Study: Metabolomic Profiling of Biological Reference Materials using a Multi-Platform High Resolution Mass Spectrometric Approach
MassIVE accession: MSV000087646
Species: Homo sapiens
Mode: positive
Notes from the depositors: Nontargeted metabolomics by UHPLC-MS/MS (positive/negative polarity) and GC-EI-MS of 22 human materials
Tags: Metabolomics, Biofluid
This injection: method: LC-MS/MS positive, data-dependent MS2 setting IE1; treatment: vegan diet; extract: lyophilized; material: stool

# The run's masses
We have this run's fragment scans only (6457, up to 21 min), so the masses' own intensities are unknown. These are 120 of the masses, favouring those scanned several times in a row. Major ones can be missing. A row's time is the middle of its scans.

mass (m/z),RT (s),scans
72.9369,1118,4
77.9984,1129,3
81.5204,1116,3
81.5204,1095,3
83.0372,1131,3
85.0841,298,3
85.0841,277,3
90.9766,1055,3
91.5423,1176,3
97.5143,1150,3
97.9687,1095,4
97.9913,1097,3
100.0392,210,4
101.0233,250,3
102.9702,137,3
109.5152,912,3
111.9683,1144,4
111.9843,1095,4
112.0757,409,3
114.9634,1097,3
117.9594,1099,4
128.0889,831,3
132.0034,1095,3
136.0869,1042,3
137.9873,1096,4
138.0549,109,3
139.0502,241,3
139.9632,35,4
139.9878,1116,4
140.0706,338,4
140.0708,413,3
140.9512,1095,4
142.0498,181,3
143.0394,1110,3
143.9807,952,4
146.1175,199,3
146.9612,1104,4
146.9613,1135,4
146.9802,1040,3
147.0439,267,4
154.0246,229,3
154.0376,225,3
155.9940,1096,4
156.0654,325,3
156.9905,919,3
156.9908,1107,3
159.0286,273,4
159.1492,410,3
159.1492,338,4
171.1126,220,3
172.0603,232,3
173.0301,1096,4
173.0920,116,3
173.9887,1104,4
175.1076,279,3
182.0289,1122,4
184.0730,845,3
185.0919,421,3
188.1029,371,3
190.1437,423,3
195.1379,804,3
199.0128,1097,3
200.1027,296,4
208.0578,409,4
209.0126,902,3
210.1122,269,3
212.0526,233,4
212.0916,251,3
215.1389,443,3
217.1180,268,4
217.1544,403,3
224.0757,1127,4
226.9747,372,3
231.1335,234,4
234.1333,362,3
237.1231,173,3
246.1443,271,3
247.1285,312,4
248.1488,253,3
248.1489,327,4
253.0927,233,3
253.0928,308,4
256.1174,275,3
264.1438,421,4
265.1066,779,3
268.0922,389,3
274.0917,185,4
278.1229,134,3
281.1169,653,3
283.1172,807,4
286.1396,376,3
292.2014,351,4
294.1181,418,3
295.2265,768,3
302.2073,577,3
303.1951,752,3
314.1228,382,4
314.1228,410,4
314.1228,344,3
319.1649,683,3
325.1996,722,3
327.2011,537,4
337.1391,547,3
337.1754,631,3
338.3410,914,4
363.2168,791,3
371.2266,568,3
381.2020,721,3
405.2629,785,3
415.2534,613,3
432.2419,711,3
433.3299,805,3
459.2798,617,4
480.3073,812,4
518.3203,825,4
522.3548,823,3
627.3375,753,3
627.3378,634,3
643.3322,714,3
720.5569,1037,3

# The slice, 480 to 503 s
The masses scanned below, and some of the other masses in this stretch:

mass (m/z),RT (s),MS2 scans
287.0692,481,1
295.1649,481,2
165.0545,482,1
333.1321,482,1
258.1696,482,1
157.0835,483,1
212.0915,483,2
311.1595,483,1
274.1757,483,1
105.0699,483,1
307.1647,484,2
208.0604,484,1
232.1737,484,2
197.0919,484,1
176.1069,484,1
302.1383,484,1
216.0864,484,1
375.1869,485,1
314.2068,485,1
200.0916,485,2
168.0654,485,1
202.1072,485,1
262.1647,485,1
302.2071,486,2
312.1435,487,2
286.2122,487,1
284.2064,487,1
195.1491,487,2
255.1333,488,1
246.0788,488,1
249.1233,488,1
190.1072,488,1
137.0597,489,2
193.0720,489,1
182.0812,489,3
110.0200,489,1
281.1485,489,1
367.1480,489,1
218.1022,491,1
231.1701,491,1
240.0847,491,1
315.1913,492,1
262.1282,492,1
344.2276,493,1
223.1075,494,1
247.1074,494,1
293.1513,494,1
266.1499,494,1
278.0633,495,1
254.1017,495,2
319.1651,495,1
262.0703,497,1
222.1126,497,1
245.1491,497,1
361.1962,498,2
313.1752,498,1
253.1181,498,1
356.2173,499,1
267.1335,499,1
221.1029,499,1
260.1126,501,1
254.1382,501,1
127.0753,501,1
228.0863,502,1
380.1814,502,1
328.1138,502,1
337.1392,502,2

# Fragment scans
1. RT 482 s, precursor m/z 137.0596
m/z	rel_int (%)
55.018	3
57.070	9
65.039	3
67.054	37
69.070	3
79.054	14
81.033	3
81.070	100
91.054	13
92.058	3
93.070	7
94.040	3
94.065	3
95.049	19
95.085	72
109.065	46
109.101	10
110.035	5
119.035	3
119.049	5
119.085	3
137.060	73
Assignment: The ion is C8H9O2+.
Peak assignments: 67.054: C5H7+ loss of C3H2O2; 79.054: C6H7+ loss of C2H2O2; 81.070: C6H9+ loss of C2O2; 91.054: C7H7+ loss of CH2O2; 93.070: C7H9+ loss of CO2; 95.049: C6H7O+ loss of C2H2O; 109.065: C7H9O+ loss of CO; 119.049: C8H7O+ loss of H2O; 137.060: C8H9O2+ precursor

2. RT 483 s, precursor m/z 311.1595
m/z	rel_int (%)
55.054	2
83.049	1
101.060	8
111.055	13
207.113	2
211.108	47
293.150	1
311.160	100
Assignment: Formula only (level 4): C15H22N2O5, [M+H]+.
Peak assignments: 101.060: C5H9O2+; 111.055: C5H7N2O+; 211.108: C10H15N2O3+; 311.160: C15H23N2O5+ precursor

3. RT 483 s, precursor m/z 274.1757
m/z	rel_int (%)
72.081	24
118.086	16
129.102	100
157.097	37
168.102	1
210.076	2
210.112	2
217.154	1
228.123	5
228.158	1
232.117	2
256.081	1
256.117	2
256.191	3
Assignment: Ion C12H24N3O4+, likely [M+H]+ of C12H23N3O4; structure open.
Chance of each structure for C12H23N3O4 [M+H]+: Gly-Val-Val, CC(C)C(NC(=O)C(NC(=O)CN)C(C)C)C(=O)O (0.45); Val-Gly-Val, CC(C)C(N)C(=O)NCC(=O)NC(C(=O)O)C(C)C (0.05); something else (0.50)
Peak assignments: 72.081: C4H10N+; 118.086: C5H12NO2+; 129.102: C6H13N2O+; 157.097: C7H13N2O2+; 228.123: C11H18NO4+ loss of CH6N2

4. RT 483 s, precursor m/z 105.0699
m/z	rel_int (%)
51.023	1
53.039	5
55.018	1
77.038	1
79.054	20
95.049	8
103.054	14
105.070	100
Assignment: The ion is C8H9+.
Peak assignments: 53.039: C4H5+ loss of C4H4; 79.054: C6H7+ loss of C2H2; 105.070: C8H9+ precursor

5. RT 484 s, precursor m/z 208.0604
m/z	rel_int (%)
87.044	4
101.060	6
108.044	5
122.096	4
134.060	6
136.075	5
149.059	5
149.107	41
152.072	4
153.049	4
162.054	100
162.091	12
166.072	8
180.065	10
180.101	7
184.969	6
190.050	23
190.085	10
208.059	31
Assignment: Ion C10H10NO4+, likely [M+H]+ of C10H9NO4; structure open.
Chance of each structure for C10H9NO4 [M+H]+: 2-(6-methoxy-1,2-benzoxazol-3-yl)acetic acid, COc1ccc2c(CC(=O)O)noc2c1 (0.11); 2-(5-methoxy-1,2-benzoxazol-3-yl)acetic acid, COc1ccc2onc(CC(=O)O)c2c1 (0.04); something else (0.85)
Peak assignments: 87.044: C4H7O2+; 108.044: C6H6NO+; 134.060: C8H8NO+ loss of C2H2O3; 136.075: C8H10NO+ loss of C2O3; 149.059: C9H9O2+ loss of CHNO2; 162.054: C9H8NO2+ loss of CH2O2; 180.065: C9H10NO3+ loss of CO; 190.050: C10H8NO3+ loss of H2O; 208.059: C10H10NO4+ precursor

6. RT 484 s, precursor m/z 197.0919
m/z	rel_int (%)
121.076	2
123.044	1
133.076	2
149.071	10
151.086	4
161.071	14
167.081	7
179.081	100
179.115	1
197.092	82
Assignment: The ion is C9H13N2O3+.
Peak assignments: 149.071: C8H9N2O+ loss of CH4O2; 161.071: C9H9N2O+ loss of 2 H2O; 167.081: C8H11N2O2+ loss of CH2O; 179.081: C9H11N2O2+ loss of H2O; 197.092: C9H13N2O3+ precursor

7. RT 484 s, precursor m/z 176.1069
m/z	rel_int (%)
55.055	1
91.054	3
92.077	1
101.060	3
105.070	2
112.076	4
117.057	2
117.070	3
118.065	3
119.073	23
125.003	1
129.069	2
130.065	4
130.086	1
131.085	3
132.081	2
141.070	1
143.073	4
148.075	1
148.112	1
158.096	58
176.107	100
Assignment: The ion is C11H14NO+.
Peak assignments: 91.054: C7H7+ loss of C4H7NO; 105.070: C8H9+ loss of C3H5NO; 112.076: C6H10NO+ loss of C5H4; 117.070: C9H9+ loss of C2H5NO; 118.065: C8H8N+ loss of C3H6O; 119.073: C8H9N+•; 130.065: C9H8N+ loss of C2H6O; 131.085: C10H11+ loss of CH3NO; 158.096: C11H12N+ loss of H2O; 176.107: C11H14NO+ precursor

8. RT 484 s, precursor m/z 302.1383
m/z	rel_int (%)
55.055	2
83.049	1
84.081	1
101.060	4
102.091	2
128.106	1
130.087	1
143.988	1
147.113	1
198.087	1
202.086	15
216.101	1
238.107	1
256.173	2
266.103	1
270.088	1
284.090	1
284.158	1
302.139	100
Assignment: Best ion formula, uncertain: C17H20NO4+.
Chance of each structure for C17H19NO4 [M+H]+: augustine, COC1CC2N3CCC2(c2cc4c(cc2C3)OCO4)C2OC12 (0.34); something else (0.66)
Peak assignments: 55.055: C4H7+; 83.049: C5H7O+; 84.081: C5H10N+; 101.060: C5H9O2+; 102.091: C5H12NO+; 128.106: C7H14NO+; 130.087: C6H12NO2+; 202.086: C12H12NO2+; 216.101: C13H14NO2+ loss of C4H6O2; 238.107: C12H16NO4+ loss of C5H4; 302.139: C17H20NO4+ precursor

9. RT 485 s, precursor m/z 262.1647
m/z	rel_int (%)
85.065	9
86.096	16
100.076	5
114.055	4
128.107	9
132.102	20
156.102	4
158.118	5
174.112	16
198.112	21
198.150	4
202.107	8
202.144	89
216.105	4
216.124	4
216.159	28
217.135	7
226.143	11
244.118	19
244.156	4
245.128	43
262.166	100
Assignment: Ion C12H24NO5+, likely [M+H]+ of C12H23NO5; structure open. Class: Carboxylic acids and derivatives.
Peak assignments: 85.065: C5H9O+; 86.096: C5H12N+; 100.076: C5H10NO+; 114.055: C5H8NO2+; 128.107: C7H14NO+; 132.102: C6H14NO2+; 156.102: C8H14NO2+; 158.118: C8H16NO2+; 174.112: C8H16NO3+ loss of C4H8O2; 198.112: C10H16NO3+; 202.107: C9H16NO4+ loss of C3H8O; 202.144: C10H20NO3+ loss of C2H4O2; 216.124: C10H18NO4+ loss of C2H6O; 216.159: C11H22NO3+ loss of CH2O2; 226.143: C12H20NO3+ loss of 2 H2O; 262.166: C12H24NO5+ precursor

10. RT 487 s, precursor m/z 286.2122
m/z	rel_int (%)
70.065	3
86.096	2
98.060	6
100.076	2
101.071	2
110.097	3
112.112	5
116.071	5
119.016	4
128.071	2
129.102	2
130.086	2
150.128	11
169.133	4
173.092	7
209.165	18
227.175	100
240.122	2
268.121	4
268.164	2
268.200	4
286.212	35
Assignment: Best ion formula, uncertain: C14H28N3O3+.
Peak assignments: 98.060: C5H8NO+; 112.112: C7H14N+; 116.071: C5H10NO2+; 150.128: C10H16N+; 169.133: C9H17N2O+; 173.092: C7H13N2O3+; 209.165: C12H21N2O+ loss of C2H7NO2; 227.175: C12H23N2O2+ loss of C2H5NO; 286.212: C14H28N3O3+ precursor

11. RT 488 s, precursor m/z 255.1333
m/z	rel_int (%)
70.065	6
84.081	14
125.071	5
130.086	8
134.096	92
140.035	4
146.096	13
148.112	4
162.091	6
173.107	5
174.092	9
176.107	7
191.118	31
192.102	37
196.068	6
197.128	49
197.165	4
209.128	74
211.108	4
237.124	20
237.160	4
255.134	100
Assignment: Ion C12H19N2O4+, likely [M+H]+ of C12H18N2O4; structure open.
Chance of each structure for C12H18N2O4 [M+H]+: pyrraline, NC(CCCCn1c(C=O)ccc1CO)C(=O)O (0.09); NC(CCCCn1cccc1C(=O)CO)C(=O)O (in silico) (0.05); something else (0.86)
Peak assignments: 70.065: C4H8N+; 84.081: C5H10N+; 125.071: C6H9N2O+; 130.086: C6H12NO2+; 134.096: C9H12N+; 140.035: C6H6NO3+; 146.096: C10H12N+; 148.112: C10H14N+; 162.091: C10H12NO+ loss of C2H7NO3; 173.107: C11H13N2+; 174.092: C11H12NO+; 176.107: C11H14NO+ loss of CH5NO3; 191.118: C11H15N2O+ loss of CH2O2 + H2O; 192.102: C11H14NO2+ loss of CH5NO2; 197.128: C10H17N2O2+ loss of C2H2O2; 209.128: C11H17N2O2+ loss of CH2O2; 211.108: C10H15N2O3+ loss of C2H4O; 237.124: C12H17N2O3+ loss of H2O; 255.134: C12H19N2O4+ precursor

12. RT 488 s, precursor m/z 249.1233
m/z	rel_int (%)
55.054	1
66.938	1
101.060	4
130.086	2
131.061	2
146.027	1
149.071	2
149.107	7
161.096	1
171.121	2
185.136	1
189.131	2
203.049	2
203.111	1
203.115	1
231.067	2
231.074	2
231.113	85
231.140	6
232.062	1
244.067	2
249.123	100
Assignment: Best ion formula, uncertain: C13H17N2O3+.
Peak assignments: 101.060: C5H9O2+; 149.107: C9H13N2+; 231.113: C13H15N2O2+ loss of H2O; 249.123: C13H17N2O3+ precursor

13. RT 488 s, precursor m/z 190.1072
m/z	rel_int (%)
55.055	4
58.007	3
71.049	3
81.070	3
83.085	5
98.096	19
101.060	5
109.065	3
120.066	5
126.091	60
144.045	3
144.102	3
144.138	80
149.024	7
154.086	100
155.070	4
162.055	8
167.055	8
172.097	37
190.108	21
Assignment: The ion is C8H16NO4+. Class: Carboxylic acids and derivatives.
Peak assignments: 55.055: C4H7+; 83.085: C6H11+; 98.096: C6H12N+ loss of C2H4O4; 101.060: C5H9O2+ loss of C3H7NO2; 120.066: C4H10NO3+ loss of C4H6O; 126.091: C7H12NO+ loss of CH2O2 + H2O; 154.086: C8H12NO2+ loss of 2 H2O; 172.097: C8H14NO3+ loss of H2O; 190.108: C8H16NO4+ precursor

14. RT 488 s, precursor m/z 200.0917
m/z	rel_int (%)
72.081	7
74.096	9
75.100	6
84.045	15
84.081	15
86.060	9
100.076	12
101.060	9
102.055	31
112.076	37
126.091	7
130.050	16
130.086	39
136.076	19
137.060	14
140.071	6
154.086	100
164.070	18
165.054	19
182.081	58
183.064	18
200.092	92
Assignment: The ion is C9H14NO4+.
Peak assignments: 72.081: C4H10N+; 84.045: C4H6NO+; 84.081: C5H10N+; 86.060: C4H8NO+; 100.076: C5H10NO+; 101.060: C5H9O2+ loss of C4H5NO2; 102.055: C4H8NO2+ loss of C5H6O2; 112.076: C6H10NO+ loss of C3H4O3; 126.091: C7H12NO+ loss of C2H2O3; 130.050: C5H8NO3+ loss of C4H6O; 130.086: C6H12NO2+ loss of C3H2O2; 136.076: C8H10NO+ loss of CH2O2 + H2O; 137.060: C8H9O2+ loss of CH5NO2; 140.071: C7H10NO2+ loss of C2H4O2; 154.086: C8H12NO2+ loss of CH2O2; 164.070: C9H10NO2+ loss of 2 H2O; 165.054: C9H9O3+ loss of H2O + NH3; 182.081: C9H12NO3+ loss of H2O; 183.064: C9H11O4+ loss of NH3; 200.092: C9H14NO4+ precursor

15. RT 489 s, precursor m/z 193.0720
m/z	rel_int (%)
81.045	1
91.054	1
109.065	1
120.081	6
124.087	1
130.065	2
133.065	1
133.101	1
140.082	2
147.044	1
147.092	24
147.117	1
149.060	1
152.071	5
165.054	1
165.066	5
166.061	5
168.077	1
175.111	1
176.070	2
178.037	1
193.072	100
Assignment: Best ion formula, uncertain: C8H9N4O2+. This spectrum alone may not be enough to confirm it.

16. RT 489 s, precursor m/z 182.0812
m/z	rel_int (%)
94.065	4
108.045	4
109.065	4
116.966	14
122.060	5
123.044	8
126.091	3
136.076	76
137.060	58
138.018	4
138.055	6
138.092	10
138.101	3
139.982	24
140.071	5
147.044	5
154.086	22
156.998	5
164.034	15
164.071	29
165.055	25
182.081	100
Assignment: The ion is C9H12NO3+. Class: Carboxylic acids and derivatives.
Peak assignments: 94.065: C6H8N+ loss of C3H4O3; 108.045: C6H6NO+ loss of C3H6O2; 109.065: C7H9O+ loss of C2H3NO2; 122.060: C7H8NO+ loss of C2H4O2; 123.044: C7H7O2+ loss of C2H5NO; 136.076: C8H10NO+ loss of CH2O2; 137.060: C8H9O2+ loss of CH3NO; 138.018: C6H4NO3+ loss of C3H8; 138.055: C7H8NO2+ loss of C2H4O; 138.092: C8H12NO+ loss of CO2; 140.071: C7H10NO2+ loss of C2H2O; 147.044: C9H7O2+ loss of H2O + NH3; 154.086: C8H12NO2+ loss of CO; 164.071: C9H10NO2+ loss of H2O; 165.055: C9H9O3+ loss of NH3; 182.081: C9H12NO3+ precursor

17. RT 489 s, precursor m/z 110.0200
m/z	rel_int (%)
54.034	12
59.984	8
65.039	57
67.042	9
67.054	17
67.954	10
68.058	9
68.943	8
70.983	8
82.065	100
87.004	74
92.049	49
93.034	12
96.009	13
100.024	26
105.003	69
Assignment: Reads as inorganic or metal-containing ion. This scan alone may not settle the call.

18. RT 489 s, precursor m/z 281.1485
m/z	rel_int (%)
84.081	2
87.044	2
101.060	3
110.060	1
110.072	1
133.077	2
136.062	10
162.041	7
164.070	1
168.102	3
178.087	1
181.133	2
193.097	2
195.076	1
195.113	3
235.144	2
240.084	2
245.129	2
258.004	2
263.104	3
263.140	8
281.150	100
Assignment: Best ion formula, uncertain: C14H21N2O4+. Class: Carboxylic acids and derivatives. This scan alone may not settle the call.
Peak assignments: 84.081: C5H10N+; 87.044: C4H7O2+; 101.060: C5H9O2+; 110.060: C6H8NO+; 133.077: C8H9N2+; 164.070: C9H10NO2+; 168.102: C9H14NO2+; 178.087: C10H12NO2+; 181.133: C10H17N2O+; 193.097: C10H13N2O2+ loss of C4H8O2; 195.076: C9H11N2O3+ loss of C5H10O; 195.113: C10H15N2O2+ loss of C4H6O2; 235.144: C13H19N2O2+ loss of CH2O2; 245.129: C14H17N2O2+ loss of 2 H2O; 263.140: C14H19N2O3+ loss of H2O; 281.150: C14H21N2O4+ precursor

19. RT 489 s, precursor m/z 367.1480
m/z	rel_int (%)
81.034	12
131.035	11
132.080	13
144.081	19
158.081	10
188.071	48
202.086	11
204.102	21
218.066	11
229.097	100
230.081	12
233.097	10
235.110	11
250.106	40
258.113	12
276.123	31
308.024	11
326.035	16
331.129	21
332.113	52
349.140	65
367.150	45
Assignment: Fragments with one fitting formula: 158.081 C7H12NO3+, 144.081 C10H10N+, 132.080 C9H10N+, 81.034 C5H5O+. No confident formula. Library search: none.

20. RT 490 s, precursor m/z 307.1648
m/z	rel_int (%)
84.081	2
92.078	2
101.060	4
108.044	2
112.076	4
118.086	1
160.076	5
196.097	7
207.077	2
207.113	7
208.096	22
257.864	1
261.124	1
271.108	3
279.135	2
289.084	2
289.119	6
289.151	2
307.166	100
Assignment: Formula only (level 4): ion C16H23N2O4+; adduct uncertain.
Peak assignments: 84.081: C5H10N+; 101.060: C5H9O2+; 108.044: C6H6NO+; 112.076: C6H10NO+; 118.086: C5H12NO2+; 160.076: C10H10NO+; 196.097: C10H14NO3+; 207.077: C10H11N2O3+; 207.113: C11H15N2O2+; 208.096: C11H14NO3+ loss of C5H9NO; 261.124: C14H17N2O3+ loss of C2H6O; 307.166: C16H23N2O4+ precursor

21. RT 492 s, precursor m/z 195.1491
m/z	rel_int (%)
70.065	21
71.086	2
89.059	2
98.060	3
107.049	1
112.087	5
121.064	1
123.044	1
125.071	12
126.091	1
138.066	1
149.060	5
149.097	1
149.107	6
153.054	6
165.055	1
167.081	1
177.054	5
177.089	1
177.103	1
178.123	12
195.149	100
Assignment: Best ion formula, uncertain: C11H19N2O+.
Peak assignments: 70.065: C4H8N+; 71.086: C5H11+; 98.060: C5H8NO+ loss of C6H11N; 107.049: C7H7O+ loss of C4H12N2; 121.064: C8H9O+ loss of C3H10N2; 125.071: C6H9N2O+ loss of C5H10; 126.091: C7H12NO+ loss of C4H7N; 149.097: C10H13O+ loss of CH6N2; 149.107: C9H13N2+ loss of C2H6O; 178.123: C11H16NO+ loss of NH3; 195.149: C11H19N2O+ precursor

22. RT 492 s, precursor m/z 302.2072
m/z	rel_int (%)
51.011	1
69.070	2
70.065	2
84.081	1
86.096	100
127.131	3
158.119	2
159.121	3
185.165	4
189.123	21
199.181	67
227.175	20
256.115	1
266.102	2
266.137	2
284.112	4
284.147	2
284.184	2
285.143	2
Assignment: Ion C14H28N3O4+, likely [M+H]+ of C14H27N3O4; structure open.
Peak assignments: 86.096: C5H12N+; 189.123: C8H17N2O3+; 199.181: C11H23N2O+; 227.175: C12H23N2O2+ loss of C2H5NO2

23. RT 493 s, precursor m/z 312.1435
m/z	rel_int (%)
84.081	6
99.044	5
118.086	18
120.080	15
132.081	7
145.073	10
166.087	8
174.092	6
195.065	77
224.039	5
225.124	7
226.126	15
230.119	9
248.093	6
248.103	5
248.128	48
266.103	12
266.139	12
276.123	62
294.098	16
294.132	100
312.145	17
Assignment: Ion C15H22NO6+, likely [M+H]+ of C15H21NO6; structure open.
Peak assignments: 84.081: C5H10N+; 99.044: C5H7O2+; 118.086: C5H12NO2+; 120.080: C8H10N+; 132.081: C9H10N+; 166.087: C9H12NO2+; 174.092: C11H12NO+; 195.065: C10H11O4+; 248.128: C14H18NO3+ loss of CH2O2 + H2O; 266.103: C13H16NO5+ loss of C2H6O; 266.139: C14H20NO4+ loss of CH2O2; 276.123: C15H18NO4+ loss of 2 H2O; 312.145: C15H22NO6+ precursor

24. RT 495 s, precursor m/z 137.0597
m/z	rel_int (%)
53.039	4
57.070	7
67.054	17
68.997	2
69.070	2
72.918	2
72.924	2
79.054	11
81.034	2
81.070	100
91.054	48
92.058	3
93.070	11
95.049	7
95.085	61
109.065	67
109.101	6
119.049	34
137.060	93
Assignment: The ion is C8H9O2+.
Chance of each structure for C8H8O2 [M+H]+: 3-ethylcyclohexa-3,5-diene-1,2-dione, CCC1=CC=CC(=O)C1=O (0.10); 4-ethylcyclohexa-3,5-diene-1,2-dione, CCC1=CC(=O)C(=O)C=C1 (0.06); CC(O)=C1C=CC=CC1=O (0.04); 2-hydroxy-3-methylcyclohepta-2,4,6-trien-1-one, Cc1ccccc(=O)c1O (0.04); something else (0.76)
Peak assignments: 67.054: C5H7+ loss of C3H2O2; 79.054: C6H7+ loss of C2H2O2; 81.070: C6H9+ loss of C2O2; 91.054: C7H7+ loss of CH2O2; 93.070: C7H9+ loss of CO2; 95.049: C6H7O+ loss of C2H2O; 109.065: C7H9O+ loss of CO; 119.049: C8H7O+ loss of H2O; 137.060: C8H9O2+ precursor

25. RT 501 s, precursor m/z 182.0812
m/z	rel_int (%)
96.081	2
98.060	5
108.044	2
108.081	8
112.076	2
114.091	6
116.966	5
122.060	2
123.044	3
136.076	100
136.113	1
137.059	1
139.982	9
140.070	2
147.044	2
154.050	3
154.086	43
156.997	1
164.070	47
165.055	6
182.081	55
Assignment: The ion is C9H12NO3+.
Peak assignments: 98.060: C5H8NO+ loss of C4H4O2; 108.081: C7H10N+ loss of C2H2O3; 136.076: C8H10NO+ loss of CH2O2; 154.086: C8H12NO2+ loss of CO; 164.070: C9H10NO2+ loss of H2O; 165.055: C9H9O3+ loss of NH3; 182.081: C9H12NO3+ precursor

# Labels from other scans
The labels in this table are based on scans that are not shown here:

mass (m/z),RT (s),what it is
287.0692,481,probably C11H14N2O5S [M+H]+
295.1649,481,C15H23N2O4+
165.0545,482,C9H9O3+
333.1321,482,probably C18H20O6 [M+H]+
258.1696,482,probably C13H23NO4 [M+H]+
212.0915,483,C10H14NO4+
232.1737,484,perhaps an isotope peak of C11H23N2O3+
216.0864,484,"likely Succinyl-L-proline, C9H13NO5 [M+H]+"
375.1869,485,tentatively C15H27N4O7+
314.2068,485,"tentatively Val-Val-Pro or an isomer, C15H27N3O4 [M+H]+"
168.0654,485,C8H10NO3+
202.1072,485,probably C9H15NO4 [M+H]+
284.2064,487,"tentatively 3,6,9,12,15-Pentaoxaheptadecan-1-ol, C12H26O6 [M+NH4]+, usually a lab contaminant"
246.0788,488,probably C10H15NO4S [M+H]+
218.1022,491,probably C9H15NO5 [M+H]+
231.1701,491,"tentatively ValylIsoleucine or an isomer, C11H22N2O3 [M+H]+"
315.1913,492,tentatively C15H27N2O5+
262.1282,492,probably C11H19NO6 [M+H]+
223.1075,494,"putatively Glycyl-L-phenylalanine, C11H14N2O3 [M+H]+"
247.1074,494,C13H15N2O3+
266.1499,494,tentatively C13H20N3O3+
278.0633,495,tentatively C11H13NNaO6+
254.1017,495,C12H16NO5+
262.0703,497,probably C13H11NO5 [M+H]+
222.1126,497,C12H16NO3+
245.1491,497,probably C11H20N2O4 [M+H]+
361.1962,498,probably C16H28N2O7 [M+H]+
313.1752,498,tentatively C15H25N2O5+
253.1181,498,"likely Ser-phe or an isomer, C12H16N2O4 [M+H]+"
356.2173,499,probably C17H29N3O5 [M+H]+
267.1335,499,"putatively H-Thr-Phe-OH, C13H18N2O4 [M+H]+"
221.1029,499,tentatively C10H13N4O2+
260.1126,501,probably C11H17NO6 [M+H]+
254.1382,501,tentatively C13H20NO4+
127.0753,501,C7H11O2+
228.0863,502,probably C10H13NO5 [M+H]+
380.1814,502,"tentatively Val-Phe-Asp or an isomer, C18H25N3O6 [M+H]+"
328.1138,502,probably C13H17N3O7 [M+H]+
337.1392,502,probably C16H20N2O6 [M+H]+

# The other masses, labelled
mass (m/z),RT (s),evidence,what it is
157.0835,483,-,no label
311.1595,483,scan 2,probably C15H22N2O5 [M+H]+
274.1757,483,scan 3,probably C12H23N3O4 [M+H]+
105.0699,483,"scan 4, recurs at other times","C8H9+ (perhaps background, or a peak's tail)"
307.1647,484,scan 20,C16H23N2O4+
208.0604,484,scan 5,probably C10H9NO4 [M+H]+
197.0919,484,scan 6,C9H13N2O3+
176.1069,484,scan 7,C11H14NO+
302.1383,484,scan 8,tentatively C17H20NO4+
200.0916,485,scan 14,C9H14NO4+
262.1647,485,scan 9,probably C12H23NO5 [M+H]+
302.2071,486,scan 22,probably C14H27N3O4 [M+H]+
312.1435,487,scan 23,probably C15H21NO6 [M+H]+
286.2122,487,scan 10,tentatively C14H28N3O3+
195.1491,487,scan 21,tentatively C11H19N2O+
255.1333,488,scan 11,probably C12H18N2O4 [M+H]+
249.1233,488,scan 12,tentatively C13H17N2O3+
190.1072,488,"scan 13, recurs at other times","C8H16NO4+ (perhaps background, or a peak's tail)"
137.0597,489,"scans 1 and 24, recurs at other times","C8H9O2+ (perhaps background, or a peak's tail)"
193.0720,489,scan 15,tentatively C8H9N4O2+
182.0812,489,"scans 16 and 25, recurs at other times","C9H12NO3+ (perhaps background, or a peak's tail)"
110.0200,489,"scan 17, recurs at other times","probably an inorganic or metal-containing ion (perhaps background, or a peak's tail)"
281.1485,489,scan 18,tentatively C14H21N2O4+
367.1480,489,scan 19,no label
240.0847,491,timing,probably [M+Na]+ of the molecule that gives 218.1022 (C9H15NO5)
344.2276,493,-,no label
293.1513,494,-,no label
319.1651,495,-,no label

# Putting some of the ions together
- At 491 s, 2 masses probably come from one molecule, C9H15NO5: 218.1022 [M+H]+ and 240.0847 [M+Na]+.